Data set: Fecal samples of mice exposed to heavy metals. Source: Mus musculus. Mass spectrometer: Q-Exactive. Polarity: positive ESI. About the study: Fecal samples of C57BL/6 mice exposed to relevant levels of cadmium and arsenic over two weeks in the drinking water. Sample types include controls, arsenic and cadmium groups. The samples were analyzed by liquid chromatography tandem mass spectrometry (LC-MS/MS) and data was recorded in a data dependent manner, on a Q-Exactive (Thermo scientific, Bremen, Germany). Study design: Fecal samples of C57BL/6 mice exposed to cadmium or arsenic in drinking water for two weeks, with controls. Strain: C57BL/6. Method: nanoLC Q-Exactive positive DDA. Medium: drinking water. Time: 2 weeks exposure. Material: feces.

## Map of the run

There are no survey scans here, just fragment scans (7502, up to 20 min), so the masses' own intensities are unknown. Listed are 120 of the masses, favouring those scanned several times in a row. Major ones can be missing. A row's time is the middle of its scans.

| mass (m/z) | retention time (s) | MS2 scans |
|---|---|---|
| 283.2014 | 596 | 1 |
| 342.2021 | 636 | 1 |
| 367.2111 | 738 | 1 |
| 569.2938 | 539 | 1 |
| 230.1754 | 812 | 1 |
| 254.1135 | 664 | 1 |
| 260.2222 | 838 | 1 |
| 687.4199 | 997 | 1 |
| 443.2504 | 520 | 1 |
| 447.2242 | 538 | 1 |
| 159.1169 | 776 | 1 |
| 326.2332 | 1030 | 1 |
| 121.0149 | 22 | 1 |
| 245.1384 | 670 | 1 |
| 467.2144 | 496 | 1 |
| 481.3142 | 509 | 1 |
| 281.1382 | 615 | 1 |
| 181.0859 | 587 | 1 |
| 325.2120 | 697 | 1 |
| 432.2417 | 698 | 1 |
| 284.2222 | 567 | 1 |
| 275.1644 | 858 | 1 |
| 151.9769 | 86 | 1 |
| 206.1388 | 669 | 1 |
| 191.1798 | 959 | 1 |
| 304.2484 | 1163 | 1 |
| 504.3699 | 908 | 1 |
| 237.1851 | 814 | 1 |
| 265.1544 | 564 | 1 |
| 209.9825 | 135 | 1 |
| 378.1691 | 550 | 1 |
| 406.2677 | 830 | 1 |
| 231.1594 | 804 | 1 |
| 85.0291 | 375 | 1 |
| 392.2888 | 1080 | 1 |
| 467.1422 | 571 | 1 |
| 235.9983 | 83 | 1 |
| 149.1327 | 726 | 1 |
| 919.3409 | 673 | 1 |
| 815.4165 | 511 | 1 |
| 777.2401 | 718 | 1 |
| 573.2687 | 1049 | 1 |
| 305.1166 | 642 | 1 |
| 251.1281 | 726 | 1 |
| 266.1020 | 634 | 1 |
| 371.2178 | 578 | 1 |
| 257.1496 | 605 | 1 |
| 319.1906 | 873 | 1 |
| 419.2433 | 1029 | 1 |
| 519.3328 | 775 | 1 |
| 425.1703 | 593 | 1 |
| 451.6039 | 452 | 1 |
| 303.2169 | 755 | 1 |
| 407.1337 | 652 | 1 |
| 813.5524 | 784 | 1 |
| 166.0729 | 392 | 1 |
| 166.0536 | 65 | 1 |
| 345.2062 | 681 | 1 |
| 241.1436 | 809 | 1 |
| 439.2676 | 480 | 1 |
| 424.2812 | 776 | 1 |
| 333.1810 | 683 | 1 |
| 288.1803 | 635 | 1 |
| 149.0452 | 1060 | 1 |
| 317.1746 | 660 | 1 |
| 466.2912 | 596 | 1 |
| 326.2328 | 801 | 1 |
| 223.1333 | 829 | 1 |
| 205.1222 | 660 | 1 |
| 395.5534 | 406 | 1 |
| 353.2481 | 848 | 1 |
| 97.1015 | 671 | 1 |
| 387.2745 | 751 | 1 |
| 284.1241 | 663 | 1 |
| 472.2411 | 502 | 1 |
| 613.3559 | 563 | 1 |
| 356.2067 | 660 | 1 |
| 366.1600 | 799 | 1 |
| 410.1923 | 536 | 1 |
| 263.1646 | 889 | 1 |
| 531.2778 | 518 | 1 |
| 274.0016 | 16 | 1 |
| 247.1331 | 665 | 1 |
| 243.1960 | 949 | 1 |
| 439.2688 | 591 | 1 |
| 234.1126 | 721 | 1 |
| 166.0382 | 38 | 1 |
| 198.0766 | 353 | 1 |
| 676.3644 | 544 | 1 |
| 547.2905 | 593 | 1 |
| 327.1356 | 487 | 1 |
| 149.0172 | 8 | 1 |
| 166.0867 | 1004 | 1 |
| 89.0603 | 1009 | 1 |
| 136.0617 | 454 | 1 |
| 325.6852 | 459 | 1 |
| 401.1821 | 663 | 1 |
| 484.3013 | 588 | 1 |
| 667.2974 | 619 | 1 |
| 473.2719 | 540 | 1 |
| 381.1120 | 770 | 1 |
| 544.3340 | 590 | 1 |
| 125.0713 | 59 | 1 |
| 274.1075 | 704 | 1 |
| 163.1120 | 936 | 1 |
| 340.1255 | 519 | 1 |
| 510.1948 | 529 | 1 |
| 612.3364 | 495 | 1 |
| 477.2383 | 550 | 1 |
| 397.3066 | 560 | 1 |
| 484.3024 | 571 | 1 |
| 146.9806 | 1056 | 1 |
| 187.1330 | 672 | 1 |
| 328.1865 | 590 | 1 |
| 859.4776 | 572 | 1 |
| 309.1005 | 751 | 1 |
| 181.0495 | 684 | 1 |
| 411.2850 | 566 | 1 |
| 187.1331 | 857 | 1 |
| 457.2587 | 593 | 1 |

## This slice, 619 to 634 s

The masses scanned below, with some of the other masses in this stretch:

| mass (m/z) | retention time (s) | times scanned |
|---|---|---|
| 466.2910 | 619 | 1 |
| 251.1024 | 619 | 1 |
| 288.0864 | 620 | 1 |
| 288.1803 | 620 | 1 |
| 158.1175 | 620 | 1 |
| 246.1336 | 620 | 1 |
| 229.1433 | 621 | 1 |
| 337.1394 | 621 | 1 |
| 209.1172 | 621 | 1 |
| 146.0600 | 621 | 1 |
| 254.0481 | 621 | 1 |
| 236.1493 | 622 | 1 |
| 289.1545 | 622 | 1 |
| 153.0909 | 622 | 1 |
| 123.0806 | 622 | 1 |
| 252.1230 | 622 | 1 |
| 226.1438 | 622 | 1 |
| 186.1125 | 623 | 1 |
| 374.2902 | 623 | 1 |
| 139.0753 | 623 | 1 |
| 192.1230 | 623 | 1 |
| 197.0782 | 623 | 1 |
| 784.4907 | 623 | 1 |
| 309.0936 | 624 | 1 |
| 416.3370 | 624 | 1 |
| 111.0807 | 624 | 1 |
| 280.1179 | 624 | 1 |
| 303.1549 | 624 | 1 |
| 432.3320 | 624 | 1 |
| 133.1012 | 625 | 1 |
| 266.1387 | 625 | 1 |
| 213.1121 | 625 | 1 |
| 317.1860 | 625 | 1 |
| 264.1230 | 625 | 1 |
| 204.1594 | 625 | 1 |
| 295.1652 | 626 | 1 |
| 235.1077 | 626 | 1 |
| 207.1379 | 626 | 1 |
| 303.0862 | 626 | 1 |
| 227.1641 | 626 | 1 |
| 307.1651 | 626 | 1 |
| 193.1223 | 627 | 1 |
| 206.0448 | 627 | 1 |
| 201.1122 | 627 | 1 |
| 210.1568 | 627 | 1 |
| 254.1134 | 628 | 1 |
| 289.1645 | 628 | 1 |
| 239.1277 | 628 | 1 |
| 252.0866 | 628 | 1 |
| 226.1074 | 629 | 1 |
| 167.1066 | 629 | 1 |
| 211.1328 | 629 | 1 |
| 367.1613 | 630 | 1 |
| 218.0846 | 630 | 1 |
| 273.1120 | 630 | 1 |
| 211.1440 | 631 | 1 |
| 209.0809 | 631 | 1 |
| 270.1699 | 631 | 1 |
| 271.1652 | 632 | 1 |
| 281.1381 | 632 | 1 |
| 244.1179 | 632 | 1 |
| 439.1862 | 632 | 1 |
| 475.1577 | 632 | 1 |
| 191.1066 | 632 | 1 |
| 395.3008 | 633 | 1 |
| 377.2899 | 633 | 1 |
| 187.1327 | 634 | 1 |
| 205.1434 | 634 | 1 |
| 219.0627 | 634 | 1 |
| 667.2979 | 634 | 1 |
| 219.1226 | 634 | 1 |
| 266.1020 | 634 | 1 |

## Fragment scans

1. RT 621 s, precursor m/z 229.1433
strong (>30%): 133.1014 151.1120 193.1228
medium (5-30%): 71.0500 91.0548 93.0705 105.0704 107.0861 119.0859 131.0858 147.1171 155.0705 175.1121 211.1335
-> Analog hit: 12-hydroxyjasmonic acid | O=C(O)CC1CCC(=O)C1CC=CCCO | [M+H]+ | delta +2.0157 | +H2. Likely C12H20O4, observed as [M+H]+. The scaffold is a hypothesis.
Peaks: 211.1335: C12H19O3+ (loss of H2O) | 193.1228: C12H17O2+ (loss of 2 H2O) | 175.1121: C12H15O+ (loss of 3 H2O) | 155.0705: C8H11O3+ (loss of C4H10O) | 151.1120: C10H15O+ (loss of C2H6O3) | 147.1171: C11H15+ | 133.1014: C10H13+ | 131.0858: C10H11+ | 119.0859: C9H11+ | 107.0861: C8H11+ (loss of C4H10O4) | 105.0704: C8H9+ | 93.0705: C7H9+ (loss of C5H12O4) | 91.0548: C7H7+

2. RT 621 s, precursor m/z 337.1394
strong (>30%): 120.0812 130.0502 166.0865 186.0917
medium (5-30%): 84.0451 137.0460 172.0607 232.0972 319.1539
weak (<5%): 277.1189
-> Ion C16H21N2O6+, likely [M+H]+ of C16H20N2O6; structure open.
Candidates for C16H20N2O6 [M+H]+, with the chance of each: CC(=O)NC(CCC(=O)NC(Cc1ccccc1)C(=O)O)C(=O)O (in silico), p=19% | not listed, p=81%
Peaks: 277.1189: C14H17N2O4+ (loss of C2H4O2) | 232.0972: C13H14NO3+ (loss of C3H7NO3) | 186.0917: C12H12NO+ (loss of C4H9NO5) | 172.0607: C7H10NO4+ (loss of C9H11NO2) | 166.0865: C9H12NO2+ (loss of C7H9NO4) | 137.0460: C4H9O5+ | 130.0502: C5H8NO3+ | 120.0812: C8H10N+ | 84.0451: C4H6NO+

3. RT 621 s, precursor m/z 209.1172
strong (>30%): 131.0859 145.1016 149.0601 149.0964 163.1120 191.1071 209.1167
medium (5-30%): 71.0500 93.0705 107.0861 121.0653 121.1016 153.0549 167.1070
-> Ion formula C12H17O3+; adduct and structure open.
Peaks: 209.1167: precursor | 191.1071: C12H15O2+ (loss of H2O) | 167.1070: C10H15O2+ (loss of C2H2O) | 163.1120: C11H15O+ (loss of CH2O2) | 153.0549: C8H9O3+ (loss of C4H8) | 149.0964: C10H13O+ (loss of C2H4O2) | 149.0601: C9H9O2+ (loss of C3H8O) | 145.1016: C11H13+ (loss of CH2O2 + H2O) | 131.0859: C10H11+ (loss of C2H6O3) | 121.1016: C9H13+ (loss of C3H4O3) | 121.0653: C8H9O+ (loss of C4H8O2) | 107.0861: C8H11+ (loss of C4H6O3) | 93.0705: C7H9+ (loss of C5H8O3) | 71.0500: C4H7O+ (loss of C8H10O2)

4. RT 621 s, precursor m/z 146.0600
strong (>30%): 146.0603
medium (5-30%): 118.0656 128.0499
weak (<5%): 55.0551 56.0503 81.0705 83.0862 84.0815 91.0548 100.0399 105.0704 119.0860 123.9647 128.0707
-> Ion formula C9H8NO+; adduct and structure open.
Peaks: 146.0603: precursor | 128.0499: C9H6N+ (loss of H2O) | 118.0656: C8H8N+ (loss of CO) | 91.0548: C7H7+ (loss of C2HNO)

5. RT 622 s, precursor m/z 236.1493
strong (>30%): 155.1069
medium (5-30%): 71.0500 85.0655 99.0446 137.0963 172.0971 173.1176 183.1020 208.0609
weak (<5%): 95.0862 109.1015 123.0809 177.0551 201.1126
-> Best ion formula, uncertain: C10H22NO5+.
Peaks: 183.1020: C10H15O3+ (loss of 2 H2O + NH3) | 173.1176: C9H17O3+ (loss of CH5NO2) | 172.0971: C8H14NO3+ | 155.1069: C9H15O2+ | 137.0963: C9H13O+ | 99.0446: C5H7O2+ | 95.0862: C7H11+ | 85.0655: C5H9O+ (loss of C5H13NO4) | 71.0500: C4H7O+ (loss of C6H15NO4)

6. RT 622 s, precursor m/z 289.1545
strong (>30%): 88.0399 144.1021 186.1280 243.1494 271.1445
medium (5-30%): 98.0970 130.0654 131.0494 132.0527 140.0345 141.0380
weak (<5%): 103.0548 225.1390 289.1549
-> Ion C16H21N2O3+, likely [M+H]+ of C16H20N2O3; structure open.
Candidates for C16H20N2O3 [M+H]+, with the chance of each: CC(C)CC(NCC(=O)c1c[nH]c2ccccc12)C(=O)O (in silico), p=17% | not listed, p=83%
Peaks: 289.1549: precursor | 271.1445: C16H19N2O2+ (loss of H2O) | 243.1494: C15H19N2O+ (loss of CH2O2) | 225.1390: C15H17N2+ (loss of CH2O2 + H2O) | 186.1280: C13H16N+ (loss of C3H5NO3) | 144.1021: C7H14NO2+ (loss of C9H7NO) | 140.0345: C6H6NO3+ (loss of C10H15N) | 131.0494: C9H7O+ (loss of C7H14N2O2) | 130.0654: C9H8N+ (loss of C7H13NO3) | 103.0548: C8H7+ (loss of C8H14N2O3) | 98.0970: C6H12N+ (loss of C10H9NO3) | 88.0399: C3H6NO2+

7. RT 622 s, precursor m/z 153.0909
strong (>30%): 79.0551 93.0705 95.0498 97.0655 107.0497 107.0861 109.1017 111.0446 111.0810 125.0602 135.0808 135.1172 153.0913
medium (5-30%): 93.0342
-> Ion formula C9H13O2+; adduct and structure open.
Peaks: 153.0913: precursor | 135.0808: C9H11O+ (loss of H2O) | 125.0602: C7H9O2+ (loss of C2H4) | 111.0810: C7H11O+ (loss of C2H2O) | 111.0446: C6H7O2+ (loss of C3H6) | 109.1017: C8H13+ (loss of CO2) | 107.0861: C8H11+ (loss of CH2O2) | 107.0497: C7H7O+ (loss of C2H6O) | 97.0655: C6H9O+ (loss of C3H4O) | 95.0498: C6H7O+ (loss of C3H6O) | 93.0705: C7H9+ (loss of C2H4O2) | 93.0342: C6H5O+ (loss of C3H8O) | 79.0551: C6H7+ (loss of C3H6O2)

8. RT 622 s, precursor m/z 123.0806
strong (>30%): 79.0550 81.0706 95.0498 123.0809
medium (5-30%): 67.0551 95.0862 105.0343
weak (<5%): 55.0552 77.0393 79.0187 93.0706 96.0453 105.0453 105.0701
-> Ion formula C8H11O+; adduct and structure open.
Peaks: 123.0809: precursor | 105.0701: C8H9+ (loss of H2O) | 95.0862: C7H11+ (loss of CO) | 95.0498: C6H7O+ (loss of C2H4) | 93.0706: C7H9+ (loss of CH2O) | 81.0706: C6H9+ (loss of C2H2O) | 79.0550: C6H7+ (loss of C2H4O) | 79.0187: C5H3O+ (loss of C3H8) | 77.0393: C6H5+ (loss of C2H6O) | 67.0551: C5H7+ (loss of C3H4O) | 55.0552: C4H7+ (loss of C4H4O)

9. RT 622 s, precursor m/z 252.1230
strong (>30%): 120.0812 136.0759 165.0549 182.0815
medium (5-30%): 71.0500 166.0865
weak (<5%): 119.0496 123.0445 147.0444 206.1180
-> [M+H]+, C13H17NO4, CCCC(=O)NC(Cc1ccc(O)cc1)C(=O)O, Tyr-C4:0 [level 2].
Peaks: 206.1180: C12H16NO2+ (loss of CH2O2) | 182.0815: C9H12NO3+ (loss of C4H6O) | 166.0865: C9H12NO2+ (loss of C4H6O2) | 165.0549: C9H9O3+ (loss of C4H9NO) | 147.0444: C9H7O2+ (loss of C4H11NO2) | 136.0759: C8H10NO+ tyrosine immonium | 123.0445: C7H7O2+ (loss of C6H11NO2) | 120.0812: C8H10N+ phenylalanine immonium | 119.0496: C8H7O+ (loss of C5H11NO3) | 71.0500: C4H7O+ (loss of C9H11NO3)

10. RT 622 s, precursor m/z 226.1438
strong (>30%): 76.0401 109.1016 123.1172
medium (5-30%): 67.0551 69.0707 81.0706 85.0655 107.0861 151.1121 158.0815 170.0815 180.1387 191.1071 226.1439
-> Ion formula C12H20NO3+; adduct and structure open.
Peaks: 226.1439: precursor | 191.1071: C12H15O2+ (loss of H2O + NH3) | 180.1387: C11H18NO+ (loss of CH2O2) | 170.0815: C8H12NO3+ (loss of C4H8) | 158.0815: C7H12NO3+ (loss of C5H8) | 151.1121: C10H15O+ (loss of C2H5NO2) | 123.1172: C9H15+ (loss of C3H5NO3) | 109.1016: C8H13+ (loss of C4H7NO3) | 107.0861: C8H11+ (loss of C4H9NO3) | 85.0655: C5H9O+ (loss of C7H11NO2) | 81.0706: C6H9+ (loss of C6H11NO3) | 76.0401: C2H6NO2+ (loss of C10H14O) | 69.0707: C5H9+ (loss of C7H11NO3) | 67.0551: C5H7+ (loss of C7H13NO3)

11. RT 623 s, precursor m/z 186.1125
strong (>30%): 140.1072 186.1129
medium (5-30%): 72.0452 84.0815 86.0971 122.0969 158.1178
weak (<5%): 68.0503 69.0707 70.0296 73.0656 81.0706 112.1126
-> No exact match. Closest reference: 2-methyl-2-(piperidin-1-yl)propanoic acid, CC(C)(C(=O)O)N1CCCCC1 ([M+H]+ 172.1332), shifted by +13.9793 (+O -H2). Ion C9H16NO3+, neutral C9H15NO3. The formula is firmer than the structure.
Peaks: 186.1129: precursor | 140.1072: C8H14NO+ (loss of CH2O2) | 86.0971: C5H12N+ (loss of C4H4O3) | 84.0815: C5H10N+ (loss of C4H6O3) | 72.0452: C3H6NO+ (loss of C6H10O2) | 70.0296: C3H4NO+ (loss of C6H12O2) | 69.0707: C5H9+ (loss of C4H7NO3)

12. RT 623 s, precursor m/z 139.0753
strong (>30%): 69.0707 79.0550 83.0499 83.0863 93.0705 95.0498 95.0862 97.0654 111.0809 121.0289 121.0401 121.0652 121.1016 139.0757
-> Ion formula C8H11O2+; adduct and structure open.
Peaks: 139.0757: precursor | 121.0652: C8H9O+ (loss of H2O) | 111.0809: C7H11O+ (loss of CO) | 97.0654: C6H9O+ (loss of C2H2O) | 95.0862: C7H11+ (loss of CO2) | 95.0498: C6H7O+ (loss of C2H4O) | 93.0705: C7H9+ (loss of CH2O2) | 83.0863: C6H11+ (loss of C2O2) | 83.0499: C5H7O+ (loss of C3H4O) | 79.0550: C6H7+ (loss of C2H4O2) | 69.0707: C5H9+ (loss of C3H2O2)

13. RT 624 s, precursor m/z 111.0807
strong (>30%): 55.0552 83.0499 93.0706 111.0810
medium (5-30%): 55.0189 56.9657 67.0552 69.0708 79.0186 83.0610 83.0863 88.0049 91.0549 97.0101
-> Ion formula C7H11O+; adduct and structure open. May be an in-source fragment.
Peaks: 111.0810: precursor | 93.0706: C7H9+ (loss of H2O) | 83.0863: C6H11+ (loss of CO) | 83.0499: C5H7O+ (loss of C2H4) | 69.0708: C5H9+ (loss of C2H2O) | 67.0552: C5H7+ (loss of C2H4O) | 55.0552: C4H7+ (loss of C3H4O) | 55.0189: C3H3O+ (loss of C4H8)

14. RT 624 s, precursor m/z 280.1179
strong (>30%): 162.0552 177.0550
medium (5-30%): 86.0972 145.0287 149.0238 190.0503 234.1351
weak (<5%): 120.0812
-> Best ion formula, uncertain: C14H18NO5+.
Peaks: 190.0503: C10H8NO3+ (loss of C4H10O2) | 177.0550: C10H9O3+ (loss of C4H9NO2) | 162.0552: C9H8NO2+ (loss of C5H10O3) | 149.0238: C8H5O3+ (loss of C6H13NO2) | 145.0287: C9H5O2+ (loss of C5H13NO3) | 120.0812: C8H10N+ (loss of C6H8O5) | 86.0972: C5H12N+ (loss of C9H6O5)

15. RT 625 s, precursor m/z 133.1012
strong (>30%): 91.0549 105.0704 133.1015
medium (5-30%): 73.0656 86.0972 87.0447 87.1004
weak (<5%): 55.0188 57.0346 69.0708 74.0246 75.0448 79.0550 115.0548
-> Ion formula C10H13+; adduct and structure open.
Peaks: 133.1015: precursor | 105.0704: C8H9+ (loss of C2H4) | 91.0549: C7H7+ (loss of C3H6) | 79.0550: C6H7+ (loss of C4H6) | 69.0708: C5H9+ (loss of C5H4)

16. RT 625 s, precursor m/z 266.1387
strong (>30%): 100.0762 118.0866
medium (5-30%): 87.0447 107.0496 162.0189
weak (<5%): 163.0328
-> Ion formula C14H20NO4+; adduct and structure open.
Peaks: 118.0866: C5H12NO2+ (loss of C9H8O2) | 107.0496: C7H7O+ (loss of C7H13NO3) | 100.0762: C5H10NO+ (loss of C9H10O3) | 87.0447: C4H7O2+ (loss of C10H13NO2)

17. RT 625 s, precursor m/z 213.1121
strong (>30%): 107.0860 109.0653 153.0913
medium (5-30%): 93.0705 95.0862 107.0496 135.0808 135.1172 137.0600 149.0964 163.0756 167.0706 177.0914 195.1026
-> Ion formula C11H17O4+; adduct and structure open.
Peaks: 195.1026: C11H15O3+ (loss of H2O) | 177.0914: C11H13O2+ (loss of 2 H2O) | 167.0706: C9H11O3+ (loss of C2H6O) | 163.0756: C10H11O2+ | 153.0913: C9H13O2+ (loss of C2H4O2) | 149.0964: C10H13O+ (loss of CH2O2 + H2O) | 137.0600: C8H9O2+ (loss of C3H8O2) | 135.1172: C10H15+ (loss of CH2O4) | 135.0808: C9H11O+ (loss of C2H6O3) | 109.0653: C7H9O+ (loss of C4H8O3) | 107.0860: C8H11+ (loss of C3H6O4) | 107.0496: C7H7O+ (loss of C4H10O3) | 95.0862: C7H11+ (loss of C4H6O4) | 93.0705: C7H9+ (loss of C4H8O4)

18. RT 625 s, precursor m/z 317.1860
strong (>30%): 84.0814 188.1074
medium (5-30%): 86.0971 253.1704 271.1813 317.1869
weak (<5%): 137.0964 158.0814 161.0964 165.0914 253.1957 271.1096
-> Ion C18H25N2O3+; neutral C18H24N2O3, RDBE 8; structure open.
Peaks: 317.1869: precursor | 271.1813: C17H23N2O+ (loss of CH2O2) | 253.1704: C17H21N2+ (loss of CH2O2 + H2O) | 188.1074: C12H14NO+ (loss of C6H11NO2) | 161.0964: C11H13O+ (loss of C7H12N2O2) | 86.0971: C5H12N+ | 84.0814: C5H10N+

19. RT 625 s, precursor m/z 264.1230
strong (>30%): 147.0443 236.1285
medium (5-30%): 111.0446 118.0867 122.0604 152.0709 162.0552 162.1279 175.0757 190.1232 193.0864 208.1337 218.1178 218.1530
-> Ion C14H18NO4+, likely [M+H]+ of C14H17NO4; structure open.
Peaks: 236.1285: C13H18NO3+ (loss of CO) | 218.1178: C13H16NO2+ (loss of CH2O2) | 208.1337: C12H18NO2+ (loss of C2O2) | 193.0864: C11H13O3+ (loss of C3H5NO) | 190.1232: C12H16NO+ (loss of C2H2O3) | 175.0757: C11H11O2+ (loss of C3H7NO2) | 162.1279: C11H16N+ (loss of C3H2O4) | 162.0552: C9H8NO2+ (loss of C5H10O2) | 152.0709: C8H10NO2+ (loss of C6H8O2) | 147.0443: C9H7O2+ (loss of C5H11NO2) | 122.0604: C7H8NO+ (loss of C7H10O3) | 118.0867: C5H12NO2+ (loss of C9H6O2) | 111.0446: C6H7O2+ (loss of C8H11NO2)

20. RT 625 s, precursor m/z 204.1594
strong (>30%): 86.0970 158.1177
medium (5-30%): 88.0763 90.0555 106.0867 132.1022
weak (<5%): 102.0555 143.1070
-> Ion formula C10H22NO3+; adduct and structure open.
Peaks: 158.1177: C8H16NO2+ (loss of C2H6O) | 143.1070: C8H15O2+ (loss of C2H7NO) | 132.1022: C6H14NO2+ (loss of C4H8O) | 106.0867: C4H12NO2+ (loss of C6H10O) | 102.0555: C4H8NO2+ (loss of C6H14O) | 90.0555: C3H8NO2+ (loss of C7H14O) | 88.0763: C4H10NO+ (loss of C6H12O2) | 86.0970: C5H12N+ (loss of C5H10O3)

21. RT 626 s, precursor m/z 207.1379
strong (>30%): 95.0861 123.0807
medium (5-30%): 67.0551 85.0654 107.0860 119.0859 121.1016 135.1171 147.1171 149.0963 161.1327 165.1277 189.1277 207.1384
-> Ion formula C13H19O2+; adduct and structure open.
Peaks: 207.1384: precursor | 189.1277: C13H17O+ (loss of H2O) | 165.1277: C11H17O+ (loss of C2H2O) | 161.1327: C12H17+ (loss of CH2O2) | 149.0963: C10H13O+ (loss of C3H6O) | 147.1171: C11H15+ (loss of C2H4O2) | 135.1171: C10H15+ (loss of C3H4O2) | 123.0807: C8H11O+ (loss of C5H8O) | 121.1016: C9H13+ (loss of C4H6O2) | 119.0859: C9H11+ (loss of C4H8O2) | 107.0860: C8H11+ (loss of C5H8O2) | 95.0861: C7H11+ (loss of C6H8O2) | 85.0654: C5H9O+ (loss of C8H10O) | 67.0551: C5H7+ (loss of C8H12O2)

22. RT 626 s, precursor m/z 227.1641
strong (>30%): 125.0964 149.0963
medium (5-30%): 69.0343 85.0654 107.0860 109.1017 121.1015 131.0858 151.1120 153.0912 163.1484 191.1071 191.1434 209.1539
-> Ion C13H23O3+, likely [M+H]+ of C13H22O3; structure open.
Peaks: 209.1539: C13H21O2+ (loss of H2O) | 191.1434: C13H19O+ (loss of 2 H2O) | 163.1484: C12H19+ (loss of CH2O2 + H2O) | 153.0912: C9H13O2+ (loss of C4H10O) | 151.1120: C10H15O+ (loss of C3H8O2) | 149.0963: C10H13O+ | 131.0858: C10H11+ | 125.0964: C8H13O+ (loss of C5H10O2) | 121.1015: C9H13+ (loss of C4H10O3) | 109.1017: C8H13+ (loss of C5H10O3) | 107.0860: C8H11+ (loss of C5H12O3) | 85.0654: C5H9O+ (loss of C8H14O2) | 69.0343: C4H5O+ (loss of C9H18O2)

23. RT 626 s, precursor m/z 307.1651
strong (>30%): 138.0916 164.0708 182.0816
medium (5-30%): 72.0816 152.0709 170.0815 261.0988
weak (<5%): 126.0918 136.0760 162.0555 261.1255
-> Ion formula C16H23N2O4+; adduct and structure open.
Peaks: 261.1255: C14H17N2O3+ (loss of C2H6O) | 182.0816: C9H12NO3+ (loss of C7H11NO) | 170.0815: C8H12NO3+ (loss of C8H11NO) | 164.0708: C9H10NO2+ (loss of C7H13NO2) | 152.0709: C8H10NO2+ (loss of C8H13NO2) | 138.0916: C8H12NO+ (loss of C8H11NO3) | 136.0760: C8H10NO+ (loss of C8H13NO3) | 126.0918: C7H12NO+ (loss of C9H11NO3) | 72.0816: C4H10N+

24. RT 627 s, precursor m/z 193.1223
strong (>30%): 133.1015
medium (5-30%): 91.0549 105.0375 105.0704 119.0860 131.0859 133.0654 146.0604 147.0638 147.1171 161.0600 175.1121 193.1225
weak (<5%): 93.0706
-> Likely Jasmonic acid, CCC=CCC1C(=O)CCC1CC(=O)O (C12H18O3, [M+H-H2O]+).
Candidates for C12H18O3 [M+H-H2O]+, with the chance of each: Jasmonic acid, CCC=CCC1C(=O)CCC1CC(=O)O, p=74% | not listed, p=26%
Peaks: 193.1225: precursor | 175.1121: C12H15O+ (loss of H2O) | 147.1171: C11H15+ (loss of CH2O2) | 133.1015: C10H13+ (loss of C2H4O2) | 133.0654: C9H9O+ (loss of C3H8O) | 131.0859: C10H11+ (loss of C2H6O2) | 119.0860: C9H11+ (loss of C3H6O2) | 105.0704: C8H9+ (loss of C4H8O2) | 93.0706: C7H9+ (loss of C5H8O2) | 91.0549: C7H7+ (loss of C5H10O2)

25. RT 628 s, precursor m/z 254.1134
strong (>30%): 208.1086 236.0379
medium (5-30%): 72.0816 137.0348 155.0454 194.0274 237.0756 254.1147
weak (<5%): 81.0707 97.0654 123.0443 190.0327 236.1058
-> Ion C11H16N3O4+, likely [M+H]+ of C11H15N3O4; structure open.
Peaks: 254.1147: precursor | 208.1086: C10H14N3O2+ (loss of CH2O2) | 155.0454: C6H7N2O3+ (loss of C5H9NO) | 137.0348: C6H5N2O2+ (loss of C5H11NO2) | 123.0443: C7H7O2+ (loss of C4H9N3O2) | 72.0816: C4H10N+ (loss of C7H6N2O4)

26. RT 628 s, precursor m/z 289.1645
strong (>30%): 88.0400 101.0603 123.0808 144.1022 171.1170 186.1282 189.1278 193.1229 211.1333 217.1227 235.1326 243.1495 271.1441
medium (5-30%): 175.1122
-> Mass differences fit 3 H2O to 235.1326. Fragments with one fitting formula: 101.0603 C5H9O2+, 88.0400 C3H6NO2+.

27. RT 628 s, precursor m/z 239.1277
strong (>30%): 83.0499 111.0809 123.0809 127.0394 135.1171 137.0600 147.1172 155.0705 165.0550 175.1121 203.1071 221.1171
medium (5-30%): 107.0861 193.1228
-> Best ion formula, uncertain: C13H19O4+.
Peaks: 221.1171: C13H17O3+ (loss of H2O) | 203.1071: C13H15O2+ (loss of 2 H2O) | 193.1228: C12H17O2+ (loss of CH2O2) | 175.1121: C12H15O+ (loss of CH2O2 + H2O) | 165.0550: C9H9O3+ (loss of C4H10O) | 155.0705: C8H11O3+ (loss of C5H8O) | 147.1172: C11H15+ (loss of C2H4O4) | 137.0600: C8H9O2+ (loss of C5H10O2) | 135.1171: C10H15+ (loss of C3H4O4) | 127.0394: C6H7O3+ (loss of C7H12O) | 123.0809: C8H11O+ (loss of C5H8O3) | 111.0809: C7H11O+ (loss of C6H8O3) | 107.0861: C8H11+ (loss of C5H8O4) | 83.0499: C5H7O+ (loss of C8H12O3)

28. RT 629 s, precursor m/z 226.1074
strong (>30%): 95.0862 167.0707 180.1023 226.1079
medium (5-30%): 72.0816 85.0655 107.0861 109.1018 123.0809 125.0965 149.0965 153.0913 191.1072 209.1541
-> Best ion formula, uncertain: C11H16NO4+.
Peaks: 226.1079: precursor | 180.1023: C10H14NO2+ (loss of CH2O2) | 167.0707: C9H11O3+ (loss of C2H5NO) | 153.0913: C9H13O2+ (loss of C2H3NO2) | 149.0965: C10H13O+ (loss of CH3NO3) | 125.0965: C8H13O+ (loss of C3H3NO3) | 123.0809: C8H11O+ (loss of C3H5NO3) | 109.1018: C8H13+ (loss of C3H3NO4) | 107.0861: C8H11+ (loss of C3H5NO4) | 95.0862: C7H11+ (loss of C4H5NO4) | 85.0655: C5H9O+ (loss of C6H7NO3) | 72.0816: C4H10N+ (loss of C7H6O4)

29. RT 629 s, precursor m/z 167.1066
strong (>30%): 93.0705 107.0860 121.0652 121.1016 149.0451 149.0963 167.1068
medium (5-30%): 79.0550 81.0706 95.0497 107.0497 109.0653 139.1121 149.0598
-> Ion formula C10H15O2+; adduct and structure open.
Peaks: 167.1068: precursor | 149.0963: C10H13O+ (loss of H2O) | 139.1121: C9H15O+ (loss of CO) | 121.1016: C9H13+ (loss of CH2O2) | 121.0652: C8H9O+ (loss of C2H6O) | 109.0653: C7H9O+ (loss of C3H6O) | 107.0860: C8H11+ (loss of C2H4O2) | 107.0497: C7H7O+ (loss of C3H8O) | 95.0497: C6H7O+ (loss of C4H8O) | 93.0705: C7H9+ (loss of C3H6O2) | 81.0706: C6H9+ (loss of C4H6O2) | 79.0550: C6H7+ (loss of C4H8O2)

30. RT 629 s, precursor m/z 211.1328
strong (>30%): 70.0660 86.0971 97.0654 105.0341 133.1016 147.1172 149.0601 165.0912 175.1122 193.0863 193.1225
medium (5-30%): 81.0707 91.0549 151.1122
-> Mass differences fit H2O to 193.1225, 2 H2O to 175.1122, C2H6O to 165.0912, CH2O2 + H2O to 147.1172. Fragments with one fitting formula: 147.1172 C11H15+, 133.1016 C10H13+, 97.0654 C6H9O+, 91.0549 C7H7+, 86.0971 C5H12N+, 81.0707 C6H9+. Often a marker: 91.0549 (benzyl or tropylium), 86.0971 (leucine or isoleucine immonium); isomers are possible.

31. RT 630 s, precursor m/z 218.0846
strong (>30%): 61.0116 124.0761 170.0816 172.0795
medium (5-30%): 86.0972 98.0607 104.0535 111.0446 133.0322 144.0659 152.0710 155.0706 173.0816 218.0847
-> Ion C9H16NO3S+, likely [M+H]+ of C9H15NO3S; structure open.
Peaks: 218.0847: precursor | 172.0795: C8H14NOS+ (loss of CH2O2) | 170.0816: C8H12NO3+ (loss of CH4S) | 155.0706: C8H11O3+ (loss of CH5NS) | 152.0710: C8H10NO2+ | 144.0659: C6H10NO3+ (loss of C3H6S) | 133.0322: C5H9O2S+ (loss of C4H7NO) | 124.0761: C7H10NO+ (loss of C2H6O2S) | 111.0446: C6H7O2+ (loss of C3H9NOS) | 104.0535: C4H10NS+ (loss of C5H6O3) | 98.0607: C5H8NO+ (loss of C4H8O2S) | 86.0972: C5H12N+ (loss of C4H4O3S) | 61.0116: C2H5S+ (loss of C7H11NO3)

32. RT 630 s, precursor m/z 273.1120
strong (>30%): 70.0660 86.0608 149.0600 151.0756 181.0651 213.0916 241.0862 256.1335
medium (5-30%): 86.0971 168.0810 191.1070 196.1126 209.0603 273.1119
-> Mass differences fit CH4O to 241.0862, C2H4O2 to 213.0916. Fragments with one fitting formula: 86.0971 C5H12N+, 86.0608 C4H8NO+, 70.0660 C4H8N+. Often a marker: 86.0971 (leucine or isoleucine immonium), 70.0660 (proline immonium); isomers are possible.

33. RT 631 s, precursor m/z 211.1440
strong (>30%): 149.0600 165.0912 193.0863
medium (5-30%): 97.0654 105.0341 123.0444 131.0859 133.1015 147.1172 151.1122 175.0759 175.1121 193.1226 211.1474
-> Best ion formula, uncertain: C11H19N2O2+. A better scan would help confirm this. Some main peaks are unassigned, so the spectrum may be mixed.

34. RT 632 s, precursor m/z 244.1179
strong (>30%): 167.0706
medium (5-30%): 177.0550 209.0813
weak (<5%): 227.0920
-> Ion C11H18NO5+, likely [M+NH4]+ of C11H14O5; structure open.
Candidates for C11H14O5 [M+NH4]+, with the chance of each: 3-(3-methylfuran-2,5-diyl)-dipropionic acid, Cc1cc(CCC(=O)O)oc1CCC(=O)O, p=10% | not listed, p=90%
Peaks: 209.0813: C11H13O4+ (loss of H2O + NH3) | 177.0550: C10H9O3+ | 167.0706: C9H11O3+ (loss of C2H7NO2)

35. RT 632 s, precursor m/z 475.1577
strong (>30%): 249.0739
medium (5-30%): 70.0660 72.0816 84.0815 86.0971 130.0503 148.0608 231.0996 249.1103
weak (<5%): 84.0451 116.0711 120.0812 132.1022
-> Comes out with scan 34, and together they fit one molecule, C11H14O5, as [M+NH4]+ there and [2M+Na]+ here. Without that clue: Fragments with one fitting formula: 130.0503 C5H8NO3+, 86.0971 C5H12N+, 84.0815 C5H10N+, 72.0816 C4H10N+, 70.0660 C4H8N+. Often a marker: 86.0971 (leucine or isoleucine immonium); isomers are possible. Candidate ion formulas, none certain: C19H27N2O12+ 0.36.

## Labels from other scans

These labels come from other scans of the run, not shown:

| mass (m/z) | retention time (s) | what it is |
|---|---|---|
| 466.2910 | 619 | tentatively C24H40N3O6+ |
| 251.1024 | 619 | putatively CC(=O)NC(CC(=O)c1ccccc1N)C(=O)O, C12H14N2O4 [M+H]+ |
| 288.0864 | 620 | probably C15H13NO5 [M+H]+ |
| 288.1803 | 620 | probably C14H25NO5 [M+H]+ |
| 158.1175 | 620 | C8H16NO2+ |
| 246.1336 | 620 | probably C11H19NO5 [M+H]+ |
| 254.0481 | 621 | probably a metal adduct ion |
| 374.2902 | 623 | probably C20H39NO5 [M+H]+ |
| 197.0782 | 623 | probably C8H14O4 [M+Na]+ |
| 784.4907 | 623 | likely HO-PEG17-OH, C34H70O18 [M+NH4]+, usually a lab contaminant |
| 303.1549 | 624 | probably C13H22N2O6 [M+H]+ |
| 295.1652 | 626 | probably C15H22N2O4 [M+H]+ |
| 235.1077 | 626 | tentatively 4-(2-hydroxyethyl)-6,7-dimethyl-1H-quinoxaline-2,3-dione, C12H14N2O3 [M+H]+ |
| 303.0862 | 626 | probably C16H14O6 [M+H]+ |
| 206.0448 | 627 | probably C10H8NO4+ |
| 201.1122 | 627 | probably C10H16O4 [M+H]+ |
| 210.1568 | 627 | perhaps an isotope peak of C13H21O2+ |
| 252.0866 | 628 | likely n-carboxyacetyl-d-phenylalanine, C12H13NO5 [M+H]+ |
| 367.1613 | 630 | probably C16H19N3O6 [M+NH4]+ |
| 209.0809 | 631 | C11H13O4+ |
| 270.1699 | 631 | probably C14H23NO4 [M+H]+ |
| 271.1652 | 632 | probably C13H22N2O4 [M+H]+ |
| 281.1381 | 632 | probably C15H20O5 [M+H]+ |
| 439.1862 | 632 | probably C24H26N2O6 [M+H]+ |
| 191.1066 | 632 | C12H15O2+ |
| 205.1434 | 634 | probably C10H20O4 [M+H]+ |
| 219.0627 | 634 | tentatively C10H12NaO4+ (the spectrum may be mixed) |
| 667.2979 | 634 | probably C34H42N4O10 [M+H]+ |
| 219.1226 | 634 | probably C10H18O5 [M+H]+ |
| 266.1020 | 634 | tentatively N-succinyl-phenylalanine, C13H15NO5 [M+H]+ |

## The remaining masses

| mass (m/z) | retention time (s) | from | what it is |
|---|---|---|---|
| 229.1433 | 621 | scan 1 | probably C12H20O4 [M+H]+ |
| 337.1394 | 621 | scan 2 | probably C16H20N2O6 [M+H]+ |
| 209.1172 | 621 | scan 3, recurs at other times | C12H17O3+ (perhaps background, or a peak's tail) |
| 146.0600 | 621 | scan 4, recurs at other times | C9H8NO+ (perhaps background, or a peak's tail) |
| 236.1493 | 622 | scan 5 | tentatively C10H22NO5+ |
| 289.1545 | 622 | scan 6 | probably C16H20N2O3 [M+H]+ |
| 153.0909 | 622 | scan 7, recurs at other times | C9H13O2+ (perhaps background, or a peak's tail) |
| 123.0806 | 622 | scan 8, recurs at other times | C8H11O+ (perhaps background, or a peak's tail) |
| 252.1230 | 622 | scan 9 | putatively Tyr-C4:0, C13H17NO4 [M+H]+ |
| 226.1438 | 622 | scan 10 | C12H20NO3+ |
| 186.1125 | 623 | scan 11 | probably C9H15NO3 [M+H]+ |
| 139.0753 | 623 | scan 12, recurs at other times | C8H11O2+ (perhaps background, or a peak's tail) |
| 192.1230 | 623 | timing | probably [M+NH4]+ of the molecule that gives 197.0782 (C8H14O4) |
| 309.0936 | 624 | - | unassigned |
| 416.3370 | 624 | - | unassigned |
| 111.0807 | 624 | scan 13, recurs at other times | C7H11O+ (perhaps background, or a peak's tail) |
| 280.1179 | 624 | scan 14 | tentatively C14H18NO5+ |
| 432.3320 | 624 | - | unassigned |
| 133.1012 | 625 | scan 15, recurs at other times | C10H13+ (perhaps background, or a peak's tail) |
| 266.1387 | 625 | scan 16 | C14H20NO4+ |
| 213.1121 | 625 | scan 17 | C11H17O4+ |
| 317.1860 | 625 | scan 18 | C18H25N2O3+ |
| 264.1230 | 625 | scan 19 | probably C14H17NO4 [M+H]+ |
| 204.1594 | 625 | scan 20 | C10H22NO3+ |
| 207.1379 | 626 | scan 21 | C13H19O2+ |
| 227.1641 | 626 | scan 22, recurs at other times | probably C13H22O3 [M+H]+ (perhaps background, or a peak's tail) |
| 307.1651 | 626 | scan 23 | C16H23N2O4+ |
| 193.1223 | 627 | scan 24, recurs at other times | likely Jasmonic acid, C12H18O3 [M+H-H2O]+ (perhaps background, or a peak's tail) |
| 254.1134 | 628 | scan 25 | probably C11H15N3O4 [M+H]+ |
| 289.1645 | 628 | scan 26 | unassigned |
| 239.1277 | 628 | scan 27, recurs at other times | tentatively C13H19O4+ (perhaps background, or a peak's tail) |
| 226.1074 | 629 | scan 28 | tentatively C11H16NO4+ |
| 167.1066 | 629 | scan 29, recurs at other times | C10H15O2+ (perhaps background, or a peak's tail) |
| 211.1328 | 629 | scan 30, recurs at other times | unassigned (perhaps background, or a peak's tail) |
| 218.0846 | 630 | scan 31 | probably C9H15NO3S [M+H]+ |
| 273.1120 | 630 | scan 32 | unassigned |
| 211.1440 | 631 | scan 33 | tentatively C11H19N2O2+ (the spectrum may be mixed) |
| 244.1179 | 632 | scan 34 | probably C11H14O5 [M+NH4]+ |
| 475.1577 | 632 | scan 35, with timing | probably [2M+Na]+ of the molecule that gives 244.1179 (C11H14O5) |
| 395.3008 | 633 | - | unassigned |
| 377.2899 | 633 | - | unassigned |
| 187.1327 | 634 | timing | probably [M+H-H2O]+ of the molecule that gives 205.1434 (C10H20O4) |

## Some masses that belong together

- At 623 s, 2 masses probably come from one molecule, C8H14O4: 197.0782 [M+Na]+ and 192.1230 [M+NH4]+.
- At 632 s, 2 masses probably come from one molecule, C11H14O5: 244.1179 [M+NH4]+ and 475.1577 [2M+Na]+.
- At 634 s, 2 masses probably come from one molecule, C10H20O4: 205.1434 [M+H]+ and 187.1327 [M+H-H2O]+.